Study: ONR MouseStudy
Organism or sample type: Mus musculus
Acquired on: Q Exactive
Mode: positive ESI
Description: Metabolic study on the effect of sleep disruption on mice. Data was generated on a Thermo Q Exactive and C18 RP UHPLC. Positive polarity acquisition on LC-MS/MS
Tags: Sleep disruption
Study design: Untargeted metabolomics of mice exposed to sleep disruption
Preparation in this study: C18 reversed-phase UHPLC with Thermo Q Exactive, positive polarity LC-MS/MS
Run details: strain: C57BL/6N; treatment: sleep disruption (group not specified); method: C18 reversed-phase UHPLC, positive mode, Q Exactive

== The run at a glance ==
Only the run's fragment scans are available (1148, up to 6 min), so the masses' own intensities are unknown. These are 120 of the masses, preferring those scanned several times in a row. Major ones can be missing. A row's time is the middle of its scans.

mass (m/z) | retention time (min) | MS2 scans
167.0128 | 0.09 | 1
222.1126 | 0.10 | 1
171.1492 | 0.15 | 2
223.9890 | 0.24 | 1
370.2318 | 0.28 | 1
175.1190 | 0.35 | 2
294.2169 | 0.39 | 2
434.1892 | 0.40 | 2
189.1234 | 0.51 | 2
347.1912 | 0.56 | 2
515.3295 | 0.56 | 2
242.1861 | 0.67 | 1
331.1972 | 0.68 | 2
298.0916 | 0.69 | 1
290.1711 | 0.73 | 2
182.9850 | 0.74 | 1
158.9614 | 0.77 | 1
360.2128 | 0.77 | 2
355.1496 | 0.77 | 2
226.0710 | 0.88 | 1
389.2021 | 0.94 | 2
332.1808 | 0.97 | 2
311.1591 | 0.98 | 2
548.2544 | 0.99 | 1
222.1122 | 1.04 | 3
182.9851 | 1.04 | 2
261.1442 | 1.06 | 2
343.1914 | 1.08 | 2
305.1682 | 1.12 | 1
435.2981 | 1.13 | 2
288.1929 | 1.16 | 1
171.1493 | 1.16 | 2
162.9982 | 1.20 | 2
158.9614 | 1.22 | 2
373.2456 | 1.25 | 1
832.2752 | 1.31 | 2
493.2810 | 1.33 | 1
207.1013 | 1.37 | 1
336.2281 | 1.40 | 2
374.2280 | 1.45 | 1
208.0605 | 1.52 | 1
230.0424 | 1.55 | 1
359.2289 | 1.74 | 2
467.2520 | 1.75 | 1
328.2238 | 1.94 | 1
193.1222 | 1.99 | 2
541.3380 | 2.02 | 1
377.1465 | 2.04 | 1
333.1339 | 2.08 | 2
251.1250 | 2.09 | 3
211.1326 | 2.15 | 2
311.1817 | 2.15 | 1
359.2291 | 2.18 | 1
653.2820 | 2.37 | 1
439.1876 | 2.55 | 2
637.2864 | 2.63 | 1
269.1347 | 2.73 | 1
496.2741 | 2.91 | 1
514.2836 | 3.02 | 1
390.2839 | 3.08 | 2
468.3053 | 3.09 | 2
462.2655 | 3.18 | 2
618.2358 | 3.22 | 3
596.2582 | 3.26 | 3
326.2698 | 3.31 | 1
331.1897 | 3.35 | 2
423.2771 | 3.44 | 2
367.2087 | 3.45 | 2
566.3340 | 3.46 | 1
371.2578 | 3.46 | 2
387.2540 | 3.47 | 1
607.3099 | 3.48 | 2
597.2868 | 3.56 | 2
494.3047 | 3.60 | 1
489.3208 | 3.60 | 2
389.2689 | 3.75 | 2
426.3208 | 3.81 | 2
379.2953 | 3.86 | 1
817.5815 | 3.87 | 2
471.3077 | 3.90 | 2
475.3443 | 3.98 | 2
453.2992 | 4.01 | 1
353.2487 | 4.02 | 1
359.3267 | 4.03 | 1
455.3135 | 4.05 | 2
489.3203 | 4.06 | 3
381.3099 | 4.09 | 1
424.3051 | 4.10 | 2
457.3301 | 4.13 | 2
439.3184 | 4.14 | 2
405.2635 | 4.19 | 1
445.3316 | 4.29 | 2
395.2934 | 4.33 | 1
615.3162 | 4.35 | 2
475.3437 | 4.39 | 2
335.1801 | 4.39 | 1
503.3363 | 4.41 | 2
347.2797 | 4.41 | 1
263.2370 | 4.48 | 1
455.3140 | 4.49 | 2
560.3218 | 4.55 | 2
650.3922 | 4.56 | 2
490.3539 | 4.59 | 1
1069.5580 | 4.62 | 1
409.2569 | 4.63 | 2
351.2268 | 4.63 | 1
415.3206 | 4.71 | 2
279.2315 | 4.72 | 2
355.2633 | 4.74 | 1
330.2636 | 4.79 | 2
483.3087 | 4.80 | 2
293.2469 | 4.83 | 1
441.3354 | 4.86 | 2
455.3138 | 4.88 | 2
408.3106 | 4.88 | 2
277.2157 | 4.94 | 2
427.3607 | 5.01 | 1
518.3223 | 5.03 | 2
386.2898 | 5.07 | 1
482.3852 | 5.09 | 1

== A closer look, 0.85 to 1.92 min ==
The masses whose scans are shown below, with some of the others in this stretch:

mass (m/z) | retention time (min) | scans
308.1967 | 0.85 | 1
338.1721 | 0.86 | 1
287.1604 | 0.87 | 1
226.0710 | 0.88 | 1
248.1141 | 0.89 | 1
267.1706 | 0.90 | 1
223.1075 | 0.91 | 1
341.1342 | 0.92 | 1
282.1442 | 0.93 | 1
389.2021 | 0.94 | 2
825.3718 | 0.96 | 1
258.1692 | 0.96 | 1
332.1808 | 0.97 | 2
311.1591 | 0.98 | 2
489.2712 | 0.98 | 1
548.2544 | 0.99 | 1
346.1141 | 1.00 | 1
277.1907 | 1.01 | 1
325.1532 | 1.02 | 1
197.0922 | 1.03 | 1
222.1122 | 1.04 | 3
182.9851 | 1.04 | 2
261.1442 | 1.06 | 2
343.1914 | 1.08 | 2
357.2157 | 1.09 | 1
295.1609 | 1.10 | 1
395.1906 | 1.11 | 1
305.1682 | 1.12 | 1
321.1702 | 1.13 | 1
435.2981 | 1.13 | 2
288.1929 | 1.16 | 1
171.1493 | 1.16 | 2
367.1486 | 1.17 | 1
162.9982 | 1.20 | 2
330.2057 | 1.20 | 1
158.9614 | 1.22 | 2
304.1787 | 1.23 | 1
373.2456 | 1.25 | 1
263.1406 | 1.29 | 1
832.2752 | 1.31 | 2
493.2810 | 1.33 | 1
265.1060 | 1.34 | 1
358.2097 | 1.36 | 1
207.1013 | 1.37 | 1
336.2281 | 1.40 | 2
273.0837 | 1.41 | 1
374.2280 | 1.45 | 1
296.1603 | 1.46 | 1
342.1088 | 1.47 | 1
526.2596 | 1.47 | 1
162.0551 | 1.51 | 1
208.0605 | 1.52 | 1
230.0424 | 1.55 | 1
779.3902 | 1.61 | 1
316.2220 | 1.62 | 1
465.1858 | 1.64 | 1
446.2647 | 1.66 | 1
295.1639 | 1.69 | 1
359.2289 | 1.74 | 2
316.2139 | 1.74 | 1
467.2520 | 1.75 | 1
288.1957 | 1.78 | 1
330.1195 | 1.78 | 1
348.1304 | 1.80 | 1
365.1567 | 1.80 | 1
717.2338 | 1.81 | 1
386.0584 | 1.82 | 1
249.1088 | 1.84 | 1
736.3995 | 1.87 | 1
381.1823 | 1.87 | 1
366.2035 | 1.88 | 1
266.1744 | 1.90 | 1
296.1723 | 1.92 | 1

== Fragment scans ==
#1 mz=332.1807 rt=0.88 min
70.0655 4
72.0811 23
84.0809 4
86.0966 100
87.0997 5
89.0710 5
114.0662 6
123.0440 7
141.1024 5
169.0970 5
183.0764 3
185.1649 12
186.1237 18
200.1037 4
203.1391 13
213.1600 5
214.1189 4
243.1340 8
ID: Ion formula probably C14H26N3O6+.
Fragment ions:
72.0811 = C4H10N+
84.0809 = C5H10N+
86.0966 = C5H12N+
89.0710 = C3H9N2O+
114.0662 = C4H8N3O+
123.0440 = C7H7O2+
141.1024 = C7H13N2O+
169.0970 = C8H13N2O2+
185.1649 = C10H21N2O+
186.1237 = C8H16N3O2+
200.1037 = C8H14N3O3+
203.1391 = C9H19N2O3+
213.1600 = C11H21N2O2+
214.1189 = C9H16N3O3+
243.1340 = C11H19N2O4+ (C3H7NO2 lost)

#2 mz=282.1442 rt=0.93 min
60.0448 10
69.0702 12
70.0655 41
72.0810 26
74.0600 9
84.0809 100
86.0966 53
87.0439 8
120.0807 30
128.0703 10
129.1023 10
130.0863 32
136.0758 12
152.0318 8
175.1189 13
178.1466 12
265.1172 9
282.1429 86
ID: Ion C11H21N3NaO4+, likely [M+Na]+ of C11H21N3O4; structure open. This ion alone may not settle the call.
Fragment ions:
60.0448 = C2H6NO+
69.0702 = C5H9+
70.0655 = C4H8N+
72.0810 = C4H10N+
74.0600 = C3H8NO+
84.0809 = C5H10N+
86.0966 = C5H12N+
87.0439 = C4H7O2+
120.0807 = C8H10N+
128.0703 = C6H10NO2+
129.1023 = C6H13N2O+
130.0863 = C6H12NO2+
136.0758 = C8H10NO+
152.0318 = C5H7NNaO3+
265.1172 = C11H18N2NaO4+ (NH3 lost)
282.1429 = C11H21N3NaO4+ (precursor)

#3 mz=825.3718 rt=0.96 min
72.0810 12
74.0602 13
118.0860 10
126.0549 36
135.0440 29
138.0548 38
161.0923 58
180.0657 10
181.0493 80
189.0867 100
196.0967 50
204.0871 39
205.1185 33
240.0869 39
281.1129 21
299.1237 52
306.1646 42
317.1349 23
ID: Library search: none. No formula scored well. Small ions: 118.0860 C5H12NO2+, 74.0602 C3H8NO+, 72.0810 C4H10N+.

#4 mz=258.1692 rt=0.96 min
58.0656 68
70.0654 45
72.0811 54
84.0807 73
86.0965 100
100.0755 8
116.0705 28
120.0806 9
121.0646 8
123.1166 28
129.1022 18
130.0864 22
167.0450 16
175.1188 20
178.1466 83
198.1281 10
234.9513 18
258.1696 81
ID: Ion formula probably C13H24NO4+.
Fragment ions:
58.0656 = C3H8N+
70.0654 = C4H8N+
72.0811 = C4H10N+
84.0807 = C5H10N+
86.0965 = C5H12N+
100.0755 = C5H10NO+
116.0705 = C5H10NO2+
120.0806 = C8H10N+
121.0646 = C8H9O+
123.1166 = C9H15+
130.0864 = C6H12NO2+
258.1696 = C13H24NO4+ (precursor)
Possible structures for C13H23NO4 [M+H]+ (probability):
4-oxo-4-(2,2,6,6-tetramethylpiperidin-4-yl)oxybutanoic acid, CC1(C)CC(OC(=O)CCC(=O)O)CC(C)(C)N1: 15%
something else: 85%

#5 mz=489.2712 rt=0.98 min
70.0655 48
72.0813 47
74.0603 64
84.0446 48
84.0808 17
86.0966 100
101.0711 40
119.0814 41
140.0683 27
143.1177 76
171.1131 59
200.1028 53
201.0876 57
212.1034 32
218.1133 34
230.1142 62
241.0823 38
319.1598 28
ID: Ion formula probably C25H37N4O6+. The call may need more than this one scan.
Fragment ions:
70.0655 = C4H8N+
72.0813 = C4H10N+
74.0603 = C3H8NO+
84.0446 = C4H6NO+
84.0808 = C5H10N+
86.0966 = C5H12N+
101.0711 = C4H9N2O+
119.0814 = C4H11N2O2+
140.0683 = C5H8N4O+•
143.1177 = C7H15N2O+
171.1131 = C8H15N2O2+
200.1028 = C8H14N3O3+
201.0876 = C8H13N2O4+
212.1034 = C9H14N3O3+
218.1133 = C8H16N3O4+
230.1142 = C9H16N3O4+
241.0823 = C10H13N2O5+
319.1598 = C12H23N4O6+

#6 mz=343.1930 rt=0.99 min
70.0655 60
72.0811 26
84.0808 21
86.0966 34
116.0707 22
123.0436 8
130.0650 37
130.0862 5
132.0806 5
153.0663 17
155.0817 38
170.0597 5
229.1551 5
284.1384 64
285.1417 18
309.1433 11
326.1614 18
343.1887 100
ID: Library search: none. No formula scored well. Small ions: 132.0806 C9H10N+, 130.0650 C9H8N+, 116.0707 C5H10NO2+, 86.0966 C5H12N+, 84.0808 C5H10N+, 72.0811 C4H10N+, 70.0655 C4H8N+. Possible markers: 130.0650 (indole methylene), 86.0966 (leucine or isoleucine immonium), 84.0808 (lysine or pipecolate immonium).

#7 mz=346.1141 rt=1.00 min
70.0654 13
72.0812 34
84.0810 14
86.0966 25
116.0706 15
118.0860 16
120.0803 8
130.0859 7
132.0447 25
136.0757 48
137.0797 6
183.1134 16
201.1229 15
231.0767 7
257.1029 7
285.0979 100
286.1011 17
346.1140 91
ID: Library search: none. Ranked ion formulas (unconfirmed): C11H22N3NaO6P+ 0.16. Small ions: 120.0803 C8H10N+, 118.0860 C5H12NO2+, 116.0706 C5H10NO2+, 86.0966 C5H12N+, 84.0810 C5H10N+, 72.0812 C4H10N+, 70.0654 C4H8N+. Possible markers: 86.0966 (leucine or isoleucine immonium).

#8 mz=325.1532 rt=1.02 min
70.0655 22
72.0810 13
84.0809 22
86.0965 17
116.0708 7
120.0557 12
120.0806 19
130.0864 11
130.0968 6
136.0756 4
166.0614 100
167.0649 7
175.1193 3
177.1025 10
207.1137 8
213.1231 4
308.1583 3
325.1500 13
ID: Ion formula probably C14H21N4O5+.
Fragment ions:
70.0655 = C4H8N+
72.0810 = C4H10N+
84.0809 = C5H10N+
86.0965 = C5H12N+
116.0708 = C5H10NO2+
120.0557 = C6H6N3+
120.0806 = C8H10N+
130.0864 = C6H12NO2+
130.0968 = C5H12N3O+
166.0614 = C7H8N3O2+
177.1025 = C10H13N2O+
207.1137 = C11H15N2O2+
213.1231 = C10H17N2O3+
325.1500 = C14H21N4O5+ (precursor)

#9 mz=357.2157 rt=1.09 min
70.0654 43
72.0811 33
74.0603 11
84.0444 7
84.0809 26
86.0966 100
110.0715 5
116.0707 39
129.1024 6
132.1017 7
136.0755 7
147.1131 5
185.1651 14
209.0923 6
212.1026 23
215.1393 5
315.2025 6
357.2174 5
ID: [M+H]+ of C16H28N4O5; a weak lead is Gln-Leu-Pro, CC(C)CC(NC(=O)C(N)CCC(N)=O)C(=O)N1CCCC1C(=O)O or something close to it.
Fragment ions:
70.0654 = C4H8N+
72.0811 = C4H10N+
74.0603 = C3H8NO+
84.0444 = C4H6NO+
84.0809 = C5H10N+
86.0966 = C5H12N+
110.0715 = C5H8N3+
116.0707 = C5H10NO2+
129.1024 = C6H13N2O+
132.1017 = C6H14NO2+
136.0755 = C8H10NO+
147.1131 = C6H15N2O2+
185.1651 = C10H21N2O+
209.0923 = C10H13N2O3+
212.1026 = C9H14N3O3+
215.1393 = C10H19N2O3+
315.2025 = C14H27N4O4+ (C2H2O lost)
357.2174 = C16H29N4O5+ (precursor)

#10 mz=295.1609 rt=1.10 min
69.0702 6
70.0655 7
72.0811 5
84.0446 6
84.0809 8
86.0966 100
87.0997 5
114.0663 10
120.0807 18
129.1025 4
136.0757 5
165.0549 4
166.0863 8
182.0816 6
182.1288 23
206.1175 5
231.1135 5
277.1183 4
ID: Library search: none. Ranked ion formulas (unconfirmed): C10H23N4O6+ 0.12. Small ions: 86.0966 C5H12N+, 84.0809 C5H10N+, 84.0446 C4H6NO+, 72.0811 C4H10N+, 70.0655 C4H8N+, 69.0702 C5H9+. Possible markers: 86.0966 (leucine or isoleucine immonium).

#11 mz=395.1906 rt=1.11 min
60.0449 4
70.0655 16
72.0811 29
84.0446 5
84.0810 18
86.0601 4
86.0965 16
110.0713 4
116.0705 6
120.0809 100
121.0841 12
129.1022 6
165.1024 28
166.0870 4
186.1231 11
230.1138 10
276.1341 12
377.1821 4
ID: [M+H]+ of C18H26N4O6; probably Phe-Gln-Thr, CC(O)C(NC(=O)C(CCC(N)=O)NC(=O)C(N)Cc1ccccc1)C(=O)O or a near isomer. Class: Polypeptides.
Fragment ions:
70.0655 = C4H8N+
72.0811 = C4H10N+
84.0446 = C4H6NO+
84.0810 = C5H10N+
86.0601 = C4H8NO+
86.0965 = C5H12N+
110.0713 = C5H8N3+
116.0705 = C5H10NO2+
120.0809 = C8H10N+
129.1022 = C6H13N2O+
165.1024 = C9H13N2O+
186.1231 = C8H16N3O2+
230.1138 = C9H16N3O4+
276.1341 = C14H18N3O3+

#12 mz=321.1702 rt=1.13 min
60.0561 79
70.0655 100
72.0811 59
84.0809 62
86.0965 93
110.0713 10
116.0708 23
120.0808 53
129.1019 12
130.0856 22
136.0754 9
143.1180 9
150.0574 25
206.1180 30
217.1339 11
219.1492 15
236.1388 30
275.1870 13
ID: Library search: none. No formula scored well. Small ions: 120.0808 C8H10N+, 116.0708 C5H10NO2+, 86.0965 C5H12N+, 84.0809 C5H10N+, 72.0811 C4H10N+, 70.0655 C4H8N+. Possible markers: 120.0808 (phenylalanine immonium), 86.0965 (leucine or isoleucine immonium), 84.0809 (lysine or pipecolate immonium).

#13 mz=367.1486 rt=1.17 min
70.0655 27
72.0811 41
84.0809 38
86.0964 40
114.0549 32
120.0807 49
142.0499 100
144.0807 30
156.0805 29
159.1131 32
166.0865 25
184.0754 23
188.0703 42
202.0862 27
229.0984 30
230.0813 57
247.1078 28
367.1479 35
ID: Ion C17H23N2O7+, likely [M+H]+ of C17H22N2O7; structure open.
Fragment ions:
70.0655 = C4H8N+
72.0811 = C4H10N+
84.0809 = C5H10N+
86.0964 = C5H12N+
114.0549 = C5H8NO2+
120.0807 = C8H10N+
142.0499 = C6H8NO3+
144.0807 = C10H10N+
156.0805 = C11H10N+
159.1131 = C7H15N2O2+
166.0865 = C9H12NO2+
184.0754 = C12H10NO+
188.0703 = C11H10NO2+
202.0862 = C12H12NO2+
229.0984 = C13H13N2O2+
230.0813 = C13H12NO3+
247.1078 = C13H15N2O3+
367.1479 = C17H23N2O7+ (precursor)

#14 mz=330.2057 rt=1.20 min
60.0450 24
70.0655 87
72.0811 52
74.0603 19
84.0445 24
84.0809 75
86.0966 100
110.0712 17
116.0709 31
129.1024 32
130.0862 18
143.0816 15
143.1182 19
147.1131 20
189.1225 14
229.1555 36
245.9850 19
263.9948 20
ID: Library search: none. No formula scored well. Small ions: 116.0709 C5H10NO2+, 86.0966 C5H12N+, 84.0809 C5H10N+, 84.0445 C4H6NO+, 74.0603 C3H8NO+, 72.0811 C4H10N+, 70.0655 C4H8N+, 60.0450 C2H6NO+. Possible markers: 86.0966 (leucine or isoleucine immonium), 84.0809 (lysine or pipecolate immonium), 84.0445 (glutamate or glutamine fragment).

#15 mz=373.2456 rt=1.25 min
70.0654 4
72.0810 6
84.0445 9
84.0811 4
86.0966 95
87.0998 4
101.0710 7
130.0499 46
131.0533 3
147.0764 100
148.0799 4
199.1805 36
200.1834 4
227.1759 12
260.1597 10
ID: [M+H]+ of C17H32N4O5; a weak lead is Ile-Ile-Gln, CCC(C)C(N)C(=O)NC(C(=O)NC(CCC(N)=O)C(=O)O)C(C)CC or something close to it.
Fragment ions:
70.0654 = C4H8N+
72.0810 = C4H10N+
84.0445 = C4H6NO+
84.0811 = C5H10N+
86.0966 = C5H12N+
101.0710 = C4H9N2O+
130.0499 = C5H8NO3+
147.0764 = C5H11N2O3+
199.1805 = C11H23N2O+
227.1759 = C12H23N2O2+
260.1597 = C11H22N3O4+
Possible structures for C17H32N4O5 [M+H]+ (probability):
Ile-Ile-Gln, CCC(C)C(N)C(=O)NC(C(=O)NC(CCC(N)=O)C(=O)O)C(C)CC: 12%
Ile-Leu-Gln, CCC(C)C(N)C(=O)NC(CC(C)C)C(=O)NC(CCC(N)=O)C(=O)O: 4%
Leu-Leu-Gln, CC(C)CC(N)C(=O)NC(CC(C)C)C(=O)NC(CCC(N)=O)C(=O)O: 3%
something else: 81%

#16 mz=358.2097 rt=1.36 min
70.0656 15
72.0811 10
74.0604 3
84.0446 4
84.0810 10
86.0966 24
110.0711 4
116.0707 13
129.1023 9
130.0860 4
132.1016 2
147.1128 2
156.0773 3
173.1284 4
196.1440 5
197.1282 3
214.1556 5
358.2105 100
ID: Ion formula probably C18H29N3NaO3+. This ion alone may not settle the call.
Fragment ions:
70.0656 = C4H8N+
72.0811 = C4H10N+
74.0604 = C3H8NO+
84.0446 = C4H6NO+
84.0810 = C5H10N+
86.0966 = C5H12N+
110.0711 = C5H8N3+
116.0707 = C5H10NO2+
129.1023 = C6H13N2O+
130.0860 = C6H12NO2+
132.1016 = C6H14NO2+
147.1128 = C6H15N2O2+
156.0773 = C6H10N3O2+
173.1284 = C8H17N2O2+
196.1440 = C10H18N3O+
197.1282 = C10H17N2O2+
358.2105 = C18H29N3NaO3+ (precursor)

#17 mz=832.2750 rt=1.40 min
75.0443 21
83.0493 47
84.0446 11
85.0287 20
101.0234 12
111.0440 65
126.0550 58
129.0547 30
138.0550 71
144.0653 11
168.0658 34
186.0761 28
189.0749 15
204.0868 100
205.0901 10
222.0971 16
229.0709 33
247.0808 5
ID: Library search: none. No formula scored well. Small ions: 144.0653 C6H10NO3+, 101.0234 C4H5O3+, 85.0287 C4H5O2+, 84.0446 C4H6NO+, 75.0443 C3H7O2+.

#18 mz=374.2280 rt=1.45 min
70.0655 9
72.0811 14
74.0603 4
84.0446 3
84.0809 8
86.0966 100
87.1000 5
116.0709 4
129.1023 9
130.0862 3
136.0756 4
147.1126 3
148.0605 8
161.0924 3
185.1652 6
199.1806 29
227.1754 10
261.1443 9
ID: [M+H]+ of C17H31N3O6; a weak lead is Ile-Ile-Glu, CCC(C)C(N)C(=O)NC(C(=O)NC(CCC(=O)O)C(=O)O)C(C)CC or something close to it.
Fragment ions:
70.0655 = C4H8N+
72.0811 = C4H10N+
74.0603 = C3H8NO+
84.0809 = C5H10N+
86.0966 = C5H12N+
116.0709 = C5H10NO2+
129.1023 = C6H13N2O+
148.0605 = C5H10NO4+
185.1652 = C10H21N2O+
199.1806 = C11H23N2O+
227.1754 = C12H23N2O2+
261.1443 = C11H21N2O5+
Possible structures for C17H31N3O6 [M+H]+ (probability):
Ile-Ile-Glu, CCC(C)C(N)C(=O)NC(C(=O)NC(CCC(=O)O)C(=O)O)C(C)CC: 16%
Leu-Leu-Glu, CC(C)CC(N)C(=O)NC(CC(C)C)C(=O)NC(CCC(=O)O)C(=O)O: 10%
Ile-Leu-Glu, CCC(C)C(N)C(=O)NC(CC(C)C)C(=O)NC(CCC(=O)O)C(=O)O: 7%
Leu-Ile-Glu, CCC(C)C(NC(=O)C(N)CC(C)C)C(=O)NC(CCC(=O)O)C(=O)O: 5%
something else: 62%

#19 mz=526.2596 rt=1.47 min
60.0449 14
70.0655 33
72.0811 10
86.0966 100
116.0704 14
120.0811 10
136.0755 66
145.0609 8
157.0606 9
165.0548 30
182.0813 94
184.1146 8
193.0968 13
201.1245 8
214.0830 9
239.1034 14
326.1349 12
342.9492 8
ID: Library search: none. No formula scored well. Small ions: 157.0606 C6H9N2O3+, 120.0811 C8H10N+, 116.0704 C5H10NO2+, 86.0966 C5H12N+, 72.0811 C4H10N+, 70.0655 C4H8N+, 60.0449 C2H6NO+. Possible markers: 86.0966 (leucine or isoleucine immonium), 70.0655 (proline immonium).

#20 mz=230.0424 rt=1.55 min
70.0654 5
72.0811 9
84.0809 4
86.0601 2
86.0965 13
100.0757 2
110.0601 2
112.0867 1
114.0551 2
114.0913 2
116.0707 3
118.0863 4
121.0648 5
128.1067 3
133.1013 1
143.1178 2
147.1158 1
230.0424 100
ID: Ion formula C10H9NNaO4+; adduct and structure open. This ion alone may not settle the call.

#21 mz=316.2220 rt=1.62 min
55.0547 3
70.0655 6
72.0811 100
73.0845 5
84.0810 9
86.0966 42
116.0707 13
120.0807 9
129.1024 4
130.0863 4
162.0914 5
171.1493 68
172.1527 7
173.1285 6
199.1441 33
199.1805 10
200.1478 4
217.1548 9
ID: [M+H]+ of C15H29N3O4; probably CC(C)C(N)C(=O)NC(C(=O)NC(C(=O)O)C(C)C)C(C)C or a near isomer.
Fragment ions:
70.0655 = C4H8N+
72.0811 = C4H10N+
84.0810 = C5H10N+
86.0966 = C5H12N+
116.0707 = C5H10NO2+
120.0807 = C8H10N+
130.0863 = C6H12NO2+
162.0914 = C10H12NO+
171.1493 = C9H19N2O+
173.1285 = C8H17N2O2+
199.1441 = C10H19N2O2+
199.1805 = C11H23N2O+
217.1548 = C10H21N2O3+ (C5H9NO lost)

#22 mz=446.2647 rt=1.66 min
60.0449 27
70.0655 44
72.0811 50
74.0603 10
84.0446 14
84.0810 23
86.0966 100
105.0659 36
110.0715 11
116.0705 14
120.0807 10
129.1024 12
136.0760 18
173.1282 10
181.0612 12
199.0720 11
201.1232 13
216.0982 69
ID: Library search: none. Ranked ion formulas (unconfirmed): C24H36N3O5+ 0.17. Small ions: 120.0807 C8H10N+, 116.0705 C5H10NO2+, 86.0966 C5H12N+, 84.0810 C5H10N+, 84.0446 C4H6NO+, 74.0603 C3H8NO+, 72.0811 C4H10N+, 70.0655 C4H8N+, 60.0449 C2H6NO+. Possible markers: 86.0966 (leucine or isoleucine immonium), 84.0810 (lysine or pipecolate immonium), 70.0655 (proline immonium).

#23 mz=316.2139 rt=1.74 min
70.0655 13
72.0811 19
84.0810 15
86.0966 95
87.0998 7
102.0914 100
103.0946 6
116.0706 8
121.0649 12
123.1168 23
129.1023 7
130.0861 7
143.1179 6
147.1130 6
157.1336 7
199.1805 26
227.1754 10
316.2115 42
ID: Ion formula probably C16H30NO5+. This scan alone may not settle the call.
Fragment ions:
70.0655 = C4H8N+
72.0811 = C4H10N+
84.0810 = C5H10N+
86.0966 = C5H12N+
102.0914 = C5H12NO+
116.0706 = C5H10NO2+
121.0649 = C8H9O+
123.1168 = C9H15+
130.0861 = C6H12NO2+
316.2115 = C16H30NO5+ (precursor)

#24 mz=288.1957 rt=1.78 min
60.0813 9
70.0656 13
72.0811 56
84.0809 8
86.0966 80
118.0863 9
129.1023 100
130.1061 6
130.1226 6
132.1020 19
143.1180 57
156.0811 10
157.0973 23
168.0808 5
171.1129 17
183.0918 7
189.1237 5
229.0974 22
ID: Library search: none. No formula scored well. Small ions: 156.0811 C11H10N+, 118.0863 C5H12NO2+, 86.0966 C5H12N+, 84.0809 C5H10N+, 72.0811 C4H10N+, 70.0656 C4H8N+, 60.0813 C3H10N+. Possible markers: 86.0966 (leucine or isoleucine immonium).

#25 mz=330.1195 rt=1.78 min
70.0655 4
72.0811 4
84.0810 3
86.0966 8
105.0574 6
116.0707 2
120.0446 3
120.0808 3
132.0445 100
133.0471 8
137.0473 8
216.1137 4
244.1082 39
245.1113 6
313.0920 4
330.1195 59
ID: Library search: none. No formula scored well. Small ions: 86.0966 C5H12N+.

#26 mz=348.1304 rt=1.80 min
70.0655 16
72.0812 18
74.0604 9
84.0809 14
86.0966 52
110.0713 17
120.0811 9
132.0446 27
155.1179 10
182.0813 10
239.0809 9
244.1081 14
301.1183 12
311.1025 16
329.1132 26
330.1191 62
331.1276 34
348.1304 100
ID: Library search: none. No formula scored well. Neutral losses: H2O to 330.1191. Small ions: 120.0811 C8H10N+, 86.0966 C5H12N+, 84.0809 C5H10N+, 74.0604 C3H8NO+, 72.0812 C4H10N+, 70.0655 C4H8N+. Possible markers: 120.0811 (phenylalanine immonium), 86.0966 (leucine or isoleucine immonium), 84.0809 (lysine or pipecolate immonium).

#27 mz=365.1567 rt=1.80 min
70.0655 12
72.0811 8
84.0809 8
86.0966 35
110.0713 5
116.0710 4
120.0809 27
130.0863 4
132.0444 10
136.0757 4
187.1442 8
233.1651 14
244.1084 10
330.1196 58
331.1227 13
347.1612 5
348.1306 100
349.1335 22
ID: Ion formula C15H21N6O5+; adduct and structure open. This scan alone may not settle the call.
Fragment ions:
70.0655 = C4H8N+
72.0811 = C4H10N+
84.0809 = C5H10N+
86.0966 = C5H12N+
110.0713 = C5H8N3+
120.0809 = C8H10N+
132.0444 = C8H6NO+
244.1084 = C13H14N3O2+
330.1196 = C15H16N5O4+ (H2O + NH3 lost)
348.1306 = C15H18N5O5+ (NH3 lost)

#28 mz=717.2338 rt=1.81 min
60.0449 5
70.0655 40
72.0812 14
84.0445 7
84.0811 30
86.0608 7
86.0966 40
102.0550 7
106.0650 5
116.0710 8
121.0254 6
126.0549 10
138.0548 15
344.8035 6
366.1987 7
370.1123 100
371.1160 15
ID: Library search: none. Ranked ion formulas (unconfirmed): C30H41N2O18+ 0.09. Small ions: 116.0710 C5H10NO2+, 106.0650 C7H8N+, 102.0550 C4H8NO2+, 86.0966 C5H12N+, 86.0608 C4H8NO+, 84.0811 C5H10N+, 84.0445 C4H6NO+, 72.0812 C4H10N+, 70.0655 C4H8N+, 60.0449 C2H6NO+. Possible markers: 86.0966 (leucine or isoleucine immonium), 84.0811 (lysine or pipecolate immonium), 70.0655 (proline immonium).

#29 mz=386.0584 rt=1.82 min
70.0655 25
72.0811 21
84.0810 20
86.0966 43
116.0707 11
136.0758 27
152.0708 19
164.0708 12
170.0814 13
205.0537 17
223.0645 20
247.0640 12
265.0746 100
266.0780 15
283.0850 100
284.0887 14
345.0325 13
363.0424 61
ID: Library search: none. No formula scored well. Small ions: 116.0707 C5H10NO2+, 86.0966 C5H12N+, 84.0810 C5H10N+, 72.0811 C4H10N+, 70.0655 C4H8N+. Possible markers: 86.0966 (leucine or isoleucine immonium), 84.0810 (lysine or pipecolate immonium), 70.0655 (proline immonium).

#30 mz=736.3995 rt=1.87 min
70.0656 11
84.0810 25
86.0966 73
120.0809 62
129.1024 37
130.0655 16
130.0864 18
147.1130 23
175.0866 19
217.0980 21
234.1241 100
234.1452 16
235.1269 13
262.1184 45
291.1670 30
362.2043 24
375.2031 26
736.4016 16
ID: Ion C33H54N9O10+, likely [M+H]+ of C33H53N9O10; structure open. Class: Polypeptides.
Fragment ions:
70.0656 = C4H8N+
84.0810 = C5H10N+
86.0966 = C5H12N+
120.0809 = C8H10N+
129.1024 = C6H13N2O+
130.0655 = C9H8N+
130.0864 = C6H12NO2+
147.1130 = C6H15N2O2+
175.0866 = C10H11N2O+
217.0980 = C12H13N2O2+
234.1241 = C12H16N3O2+
262.1184 = C13H16N3O3+
736.4016 = C33H54N9O10+ (precursor)
Possible structures for C33H53N9O10 [M+H]+ (probability):
CC(C)CC(NC(=O)C(Cc1ccccc1)NC(=O)C(N)CC(N)=O)C(=O)NC(C)C(=O)NCC(=O)NC(CO)C(=O)NC(CCCCN)C(=O)O (in silico): 16%
something else: 84%

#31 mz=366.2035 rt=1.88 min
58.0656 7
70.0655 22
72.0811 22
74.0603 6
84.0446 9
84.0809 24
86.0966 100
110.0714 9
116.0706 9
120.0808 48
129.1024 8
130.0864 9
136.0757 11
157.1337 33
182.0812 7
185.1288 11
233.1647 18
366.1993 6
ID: [M+H]+ of C18H27N3O5; a weak lead is Phe-Leu-Ser, CC(C)CC(NC(=O)C(N)Cc1ccccc1)C(=O)NC(CO)C(=O)O or something close to it.
Fragment ions:
58.0656 = C3H8N+
70.0655 = C4H8N+
72.0811 = C4H10N+
74.0603 = C3H8NO+
84.0446 = C4H6NO+
84.0809 = C5H10N+
86.0966 = C5H12N+
110.0714 = C5H8N3+
116.0706 = C5H10NO2+
120.0808 = C8H10N+
129.1024 = C6H13N2O+
130.0864 = C6H12NO2+
136.0757 = C8H10NO+
157.1337 = C8H17N2O+
182.0812 = C9H12NO3+
185.1288 = C9H17N2O2+
233.1647 = C14H21N2O+
366.1993 = C18H28N3O5+ (precursor)
Possible structures for C18H27N3O5 [M+H]+ (probability):
Phe-Ile-Ser, CCC(C)C(NC(=O)C(N)Cc1ccccc1)C(=O)NC(CO)C(=O)O: 17%
Phe-Leu-Ser, CC(C)CC(NC(=O)C(N)Cc1ccccc1)C(=O)NC(CO)C(=O)O: 17%
Leu-Phe-Ser, CC(C)CC(N)C(=O)NC(Cc1ccccc1)C(=O)NC(CO)C(=O)O: 3%
something else: 63%

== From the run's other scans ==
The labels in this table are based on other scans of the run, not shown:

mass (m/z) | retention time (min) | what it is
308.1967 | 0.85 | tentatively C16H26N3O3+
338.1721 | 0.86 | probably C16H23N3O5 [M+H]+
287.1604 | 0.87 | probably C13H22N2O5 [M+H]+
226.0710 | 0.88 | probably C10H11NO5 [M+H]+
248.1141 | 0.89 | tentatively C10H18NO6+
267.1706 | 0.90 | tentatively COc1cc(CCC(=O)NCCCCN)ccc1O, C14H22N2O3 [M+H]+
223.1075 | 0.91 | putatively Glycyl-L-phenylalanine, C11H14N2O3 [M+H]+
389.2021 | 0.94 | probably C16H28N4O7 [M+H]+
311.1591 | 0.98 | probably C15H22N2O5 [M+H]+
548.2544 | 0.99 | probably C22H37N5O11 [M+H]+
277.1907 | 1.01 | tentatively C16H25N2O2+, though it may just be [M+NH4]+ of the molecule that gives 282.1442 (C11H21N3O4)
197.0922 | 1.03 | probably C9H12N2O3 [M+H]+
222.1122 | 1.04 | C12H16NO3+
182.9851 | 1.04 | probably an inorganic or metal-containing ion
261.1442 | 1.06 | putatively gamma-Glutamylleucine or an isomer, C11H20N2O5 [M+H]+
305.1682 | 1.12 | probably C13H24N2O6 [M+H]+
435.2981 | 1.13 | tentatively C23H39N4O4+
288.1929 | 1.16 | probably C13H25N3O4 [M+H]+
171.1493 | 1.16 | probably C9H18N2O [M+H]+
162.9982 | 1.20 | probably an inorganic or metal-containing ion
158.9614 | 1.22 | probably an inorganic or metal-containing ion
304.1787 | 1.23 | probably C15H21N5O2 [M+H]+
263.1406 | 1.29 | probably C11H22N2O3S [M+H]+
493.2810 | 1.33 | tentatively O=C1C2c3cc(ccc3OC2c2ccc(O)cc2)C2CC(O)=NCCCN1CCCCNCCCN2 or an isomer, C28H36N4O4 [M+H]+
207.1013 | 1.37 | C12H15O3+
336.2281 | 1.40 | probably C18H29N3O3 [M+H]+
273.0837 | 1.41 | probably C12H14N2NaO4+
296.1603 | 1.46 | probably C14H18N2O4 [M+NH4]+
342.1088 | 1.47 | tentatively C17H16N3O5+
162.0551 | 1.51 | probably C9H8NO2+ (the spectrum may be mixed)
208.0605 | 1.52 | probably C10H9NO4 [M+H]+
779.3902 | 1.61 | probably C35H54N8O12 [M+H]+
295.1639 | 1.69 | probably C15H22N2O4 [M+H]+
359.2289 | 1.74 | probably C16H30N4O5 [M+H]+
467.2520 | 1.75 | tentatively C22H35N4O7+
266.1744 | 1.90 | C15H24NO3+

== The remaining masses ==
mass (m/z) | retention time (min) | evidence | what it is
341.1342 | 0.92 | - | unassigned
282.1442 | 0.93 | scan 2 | probably C11H21N3O4 [M+Na]+
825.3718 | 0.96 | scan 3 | unassigned
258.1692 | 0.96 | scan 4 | tentatively C13H24NO4+
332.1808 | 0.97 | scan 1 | tentatively C14H26N3O6+
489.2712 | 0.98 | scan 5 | tentatively C25H37N4O6+
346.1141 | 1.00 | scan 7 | unassigned
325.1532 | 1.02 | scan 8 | tentatively C14H21N4O5+
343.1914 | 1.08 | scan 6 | unassigned
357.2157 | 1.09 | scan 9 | tentatively Gln-Leu-Pro or an isomer, C16H28N4O5 [M+H]+
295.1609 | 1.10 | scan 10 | unassigned
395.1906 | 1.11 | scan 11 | likely Phe-Gln-Thr or an isomer, C18H26N4O6 [M+H]+
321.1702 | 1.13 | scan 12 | unassigned
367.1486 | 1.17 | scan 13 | probably C17H22N2O7 [M+H]+
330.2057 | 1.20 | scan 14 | unassigned
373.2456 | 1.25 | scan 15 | tentatively Ile-Ile-Gln or an isomer, C17H32N4O5 [M+H]+
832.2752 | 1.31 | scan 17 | unassigned
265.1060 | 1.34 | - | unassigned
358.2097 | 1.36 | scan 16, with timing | probably [M+Na]+ of the molecule that gives 336.2281 (C18H29N3O3)
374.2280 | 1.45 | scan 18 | tentatively Ile-Ile-Glu or an isomer, C17H31N3O6 [M+H]+
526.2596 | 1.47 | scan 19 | unassigned
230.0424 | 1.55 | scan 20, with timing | probably [M+Na]+ of the molecule that gives 208.0605 (C10H9NO4)
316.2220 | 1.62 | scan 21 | likely CC(C)C(N)C(=O)NC(C(=O)NC(C(=O)O)C(C)C)C(C)C or an isomer, C15H29N3O4 [M+H]+
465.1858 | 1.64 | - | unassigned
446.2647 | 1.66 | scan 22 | unassigned
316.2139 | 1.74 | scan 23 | tentatively C16H30NO5+
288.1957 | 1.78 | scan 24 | unassigned
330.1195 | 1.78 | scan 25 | unassigned
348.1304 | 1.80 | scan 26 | unassigned
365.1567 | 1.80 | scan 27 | probably C15H21N6O5+
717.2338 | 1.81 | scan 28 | unassigned
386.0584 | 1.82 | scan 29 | unassigned
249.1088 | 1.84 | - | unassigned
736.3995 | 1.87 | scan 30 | probably C33H53N9O10 [M+H]+
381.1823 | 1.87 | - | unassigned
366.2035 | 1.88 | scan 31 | tentatively Phe-Leu-Ser or an isomer, C18H27N3O5 [M+H]+
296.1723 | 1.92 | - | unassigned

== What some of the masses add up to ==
- At 1.40 min, 2 masses probably come from one molecule, C18H29N3O3: 336.2281 [M+H]+ and 358.2097 [M+Na]+.
- At 1.52 min, 2 masses probably come from one molecule, C10H9NO4: 208.0605 [M+H]+ and 230.0424 [M+Na]+.